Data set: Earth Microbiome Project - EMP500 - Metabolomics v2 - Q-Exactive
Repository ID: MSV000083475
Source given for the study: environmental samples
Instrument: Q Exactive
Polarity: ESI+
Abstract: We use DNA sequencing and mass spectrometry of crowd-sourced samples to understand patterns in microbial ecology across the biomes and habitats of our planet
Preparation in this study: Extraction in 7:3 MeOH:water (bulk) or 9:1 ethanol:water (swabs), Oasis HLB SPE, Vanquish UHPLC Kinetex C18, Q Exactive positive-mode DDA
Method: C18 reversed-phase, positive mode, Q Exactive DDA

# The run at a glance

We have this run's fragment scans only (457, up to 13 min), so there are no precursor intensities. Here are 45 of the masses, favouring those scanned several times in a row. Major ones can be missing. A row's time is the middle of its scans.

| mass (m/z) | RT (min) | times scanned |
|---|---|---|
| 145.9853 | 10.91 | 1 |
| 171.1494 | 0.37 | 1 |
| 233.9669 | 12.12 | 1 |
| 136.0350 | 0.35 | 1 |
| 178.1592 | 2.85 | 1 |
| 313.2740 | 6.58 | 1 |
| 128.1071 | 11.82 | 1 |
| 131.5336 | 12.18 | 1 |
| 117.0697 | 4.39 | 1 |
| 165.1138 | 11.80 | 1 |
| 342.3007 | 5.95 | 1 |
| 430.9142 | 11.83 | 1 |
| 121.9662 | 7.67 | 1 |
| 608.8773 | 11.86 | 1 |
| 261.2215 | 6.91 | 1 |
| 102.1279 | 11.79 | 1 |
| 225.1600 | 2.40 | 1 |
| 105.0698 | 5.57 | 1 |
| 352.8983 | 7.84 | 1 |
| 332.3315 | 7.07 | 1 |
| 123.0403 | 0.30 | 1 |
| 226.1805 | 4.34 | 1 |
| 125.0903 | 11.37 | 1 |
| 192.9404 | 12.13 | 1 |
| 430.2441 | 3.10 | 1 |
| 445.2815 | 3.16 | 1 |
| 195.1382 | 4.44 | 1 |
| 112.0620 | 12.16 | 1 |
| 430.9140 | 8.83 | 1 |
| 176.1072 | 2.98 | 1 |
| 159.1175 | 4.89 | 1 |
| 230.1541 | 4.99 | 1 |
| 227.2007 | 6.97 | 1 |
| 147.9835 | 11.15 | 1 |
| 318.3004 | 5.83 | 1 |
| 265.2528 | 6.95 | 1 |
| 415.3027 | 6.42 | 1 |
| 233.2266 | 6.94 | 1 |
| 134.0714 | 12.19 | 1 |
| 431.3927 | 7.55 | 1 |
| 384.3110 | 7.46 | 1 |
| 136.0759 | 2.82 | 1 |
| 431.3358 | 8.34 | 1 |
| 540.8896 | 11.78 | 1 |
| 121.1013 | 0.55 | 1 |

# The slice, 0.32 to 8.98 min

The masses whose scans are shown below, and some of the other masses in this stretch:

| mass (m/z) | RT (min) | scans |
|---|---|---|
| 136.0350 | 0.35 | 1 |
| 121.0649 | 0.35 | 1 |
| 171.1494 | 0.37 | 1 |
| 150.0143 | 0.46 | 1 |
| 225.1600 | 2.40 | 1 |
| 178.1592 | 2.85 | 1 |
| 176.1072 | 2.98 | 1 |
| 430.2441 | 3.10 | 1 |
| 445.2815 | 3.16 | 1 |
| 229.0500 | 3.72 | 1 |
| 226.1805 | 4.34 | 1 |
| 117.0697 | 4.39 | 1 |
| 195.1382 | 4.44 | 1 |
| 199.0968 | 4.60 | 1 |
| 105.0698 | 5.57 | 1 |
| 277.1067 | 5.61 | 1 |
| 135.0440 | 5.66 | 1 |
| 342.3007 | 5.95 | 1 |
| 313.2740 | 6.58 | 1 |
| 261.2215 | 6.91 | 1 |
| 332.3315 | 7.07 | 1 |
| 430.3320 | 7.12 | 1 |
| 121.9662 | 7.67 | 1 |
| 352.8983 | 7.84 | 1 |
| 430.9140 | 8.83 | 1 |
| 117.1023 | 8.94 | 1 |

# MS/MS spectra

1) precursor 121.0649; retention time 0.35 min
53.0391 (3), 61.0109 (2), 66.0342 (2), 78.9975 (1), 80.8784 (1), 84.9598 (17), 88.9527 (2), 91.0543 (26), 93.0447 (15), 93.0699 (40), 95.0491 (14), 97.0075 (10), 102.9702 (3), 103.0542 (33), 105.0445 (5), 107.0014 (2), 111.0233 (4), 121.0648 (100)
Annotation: The ion is C8H9O+. This scan alone may not settle the call.
Peak formulas, by exact mass: 121.0648: C8H9O+ (precursor); 103.0542: C8H7+ loss of H2O; 95.0491: C6H7O+ loss of C2H2; 93.0699: C7H9+ loss of CO; 91.0543: C7H7+ loss of CH2O; 53.0391: C4H5+ loss of C4H4O

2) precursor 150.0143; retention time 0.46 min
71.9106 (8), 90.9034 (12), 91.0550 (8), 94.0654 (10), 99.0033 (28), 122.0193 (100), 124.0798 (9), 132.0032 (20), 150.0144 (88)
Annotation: Losses from the precursor: H2O to 132.0032, CO to 122.0193.

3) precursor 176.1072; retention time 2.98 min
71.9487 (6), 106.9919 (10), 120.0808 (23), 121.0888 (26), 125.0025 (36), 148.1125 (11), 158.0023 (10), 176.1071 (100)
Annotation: Tentative composition C11H14NO+.

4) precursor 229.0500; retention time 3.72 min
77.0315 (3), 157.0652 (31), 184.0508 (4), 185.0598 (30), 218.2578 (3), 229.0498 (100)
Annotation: C13H9O4+; most likely C13H8O4 as [M+H]+. No structure assigned.
Peak formulas, by exact mass: 229.0498: C13H9O4+ (precursor); 185.0598: C12H9O2+ loss of CO2; 157.0652: C11H9O+ loss of C2O3
Structure candidates for C13H8O4 [M+H]+, most likely first: 0.11 Urolithin, O=c1oc2cc(O)ccc2c2ccc(O)cc12; 0.89 not listed

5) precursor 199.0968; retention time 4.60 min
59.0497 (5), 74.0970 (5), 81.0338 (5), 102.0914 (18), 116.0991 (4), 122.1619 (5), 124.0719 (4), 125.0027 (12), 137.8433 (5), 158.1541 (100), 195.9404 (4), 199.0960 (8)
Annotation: No confident match or formula.

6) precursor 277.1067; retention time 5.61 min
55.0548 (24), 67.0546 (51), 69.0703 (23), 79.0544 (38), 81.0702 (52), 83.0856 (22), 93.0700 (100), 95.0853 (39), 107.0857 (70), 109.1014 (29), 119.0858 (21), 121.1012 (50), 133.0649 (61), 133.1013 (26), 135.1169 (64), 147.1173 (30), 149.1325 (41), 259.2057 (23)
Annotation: Tentative composition C15H17O5+. Another ion of the same compound would help confirm this.
Peak formulas, by exact mass: 147.1173: C11H15+ loss of C4H2O5; 133.1013: C10H13+ loss of C5H4O5; 133.0649: C9H9O+ loss of C6H8O4; 121.1012: C9H13+ loss of C6H4O5; 119.0858: C9H11+ loss of C6H6O5; 109.1014: C8H13+ loss of C7H4O5; 107.0857: C8H11+ loss of C7H6O5; 95.0853: C7H11+ loss of C8H6O5; 93.0700: C7H9+ loss of C8H8O5; 83.0856: C6H11+ loss of C9H6O5; 81.0702: C6H9+ loss of C9H8O5; 79.0544: C6H7+ loss of C9H10O5; 69.0703: C5H9+; 67.0546: C5H7+; 55.0548: C4H7+

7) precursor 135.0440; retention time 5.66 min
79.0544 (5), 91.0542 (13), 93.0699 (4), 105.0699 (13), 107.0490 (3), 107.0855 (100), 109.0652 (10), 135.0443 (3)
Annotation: The ion is C8H7O2+. Some main peaks are unassigned, so the spectrum may be mixed.

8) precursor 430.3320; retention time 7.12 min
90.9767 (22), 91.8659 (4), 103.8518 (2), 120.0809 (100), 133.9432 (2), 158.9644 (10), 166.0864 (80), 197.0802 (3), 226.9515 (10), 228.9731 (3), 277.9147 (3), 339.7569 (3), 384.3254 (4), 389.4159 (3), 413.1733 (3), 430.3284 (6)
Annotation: A weak lead: FA 18:1 amide of phenylalanine, C27H43NO3, [M+H]+.
Peak formulas, by exact mass: 430.3284: C27H44NO3+ (precursor); 166.0864: C9H12NO2+; 120.0809: C8H10N+

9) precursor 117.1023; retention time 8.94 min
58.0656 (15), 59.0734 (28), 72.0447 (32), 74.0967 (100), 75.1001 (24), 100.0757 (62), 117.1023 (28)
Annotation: Likely 1,1-diethylurea, CCN(CC)C(N)=O (C5H12N2O, [M+H]+). Class: Organic carbonic acids and derivatives.
Peak formulas, by exact mass: 117.1023: C5H13N2O+ (precursor); 100.0757: C5H10NO+ loss of NH3; 74.0967: C4H12N+ loss of HNCO; 72.0447: C3H6NO+ loss of C2H7N; 58.0656: C3H8N+ loss of C2H5NO
Structure candidates for C5H12N2O [M+H]+, most likely first: 0.73 1,1-diethylurea, CCN(CC)C(N)=O; 0.27 not listed

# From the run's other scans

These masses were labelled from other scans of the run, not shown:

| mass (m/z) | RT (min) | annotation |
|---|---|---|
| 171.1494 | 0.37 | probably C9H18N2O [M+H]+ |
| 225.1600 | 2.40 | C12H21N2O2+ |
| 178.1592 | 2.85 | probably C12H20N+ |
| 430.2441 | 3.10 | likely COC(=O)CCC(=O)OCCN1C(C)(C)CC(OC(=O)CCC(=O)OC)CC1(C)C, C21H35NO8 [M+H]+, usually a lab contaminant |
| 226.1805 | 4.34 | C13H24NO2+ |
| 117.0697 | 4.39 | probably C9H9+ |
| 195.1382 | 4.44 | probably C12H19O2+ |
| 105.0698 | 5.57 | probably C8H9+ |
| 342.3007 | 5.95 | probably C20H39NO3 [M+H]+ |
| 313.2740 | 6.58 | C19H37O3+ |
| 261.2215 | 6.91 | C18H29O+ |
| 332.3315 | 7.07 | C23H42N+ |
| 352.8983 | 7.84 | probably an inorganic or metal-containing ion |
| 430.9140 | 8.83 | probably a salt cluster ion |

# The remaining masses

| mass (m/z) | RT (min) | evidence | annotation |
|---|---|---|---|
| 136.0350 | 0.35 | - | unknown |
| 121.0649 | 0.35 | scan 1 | probably C8H9O+ |
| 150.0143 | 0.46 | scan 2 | unknown |
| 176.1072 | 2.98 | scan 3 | tentatively C11H14NO+ |
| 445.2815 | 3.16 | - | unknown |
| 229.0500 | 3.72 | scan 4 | probably C13H8O4 [M+H]+ |
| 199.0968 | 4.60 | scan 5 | unknown |
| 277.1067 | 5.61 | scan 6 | tentatively C15H17O5+ |
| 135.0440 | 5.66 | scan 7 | probably C8H7O2+ (the spectrum may be mixed) |
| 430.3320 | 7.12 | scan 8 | tentatively FA 18:1 amide of phenylalanine, C27H43NO3 [M+H]+ |
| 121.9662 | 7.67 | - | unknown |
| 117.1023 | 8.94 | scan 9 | likely 1,1-diethylurea, C5H12N2O [M+H]+, usually a lab contaminant |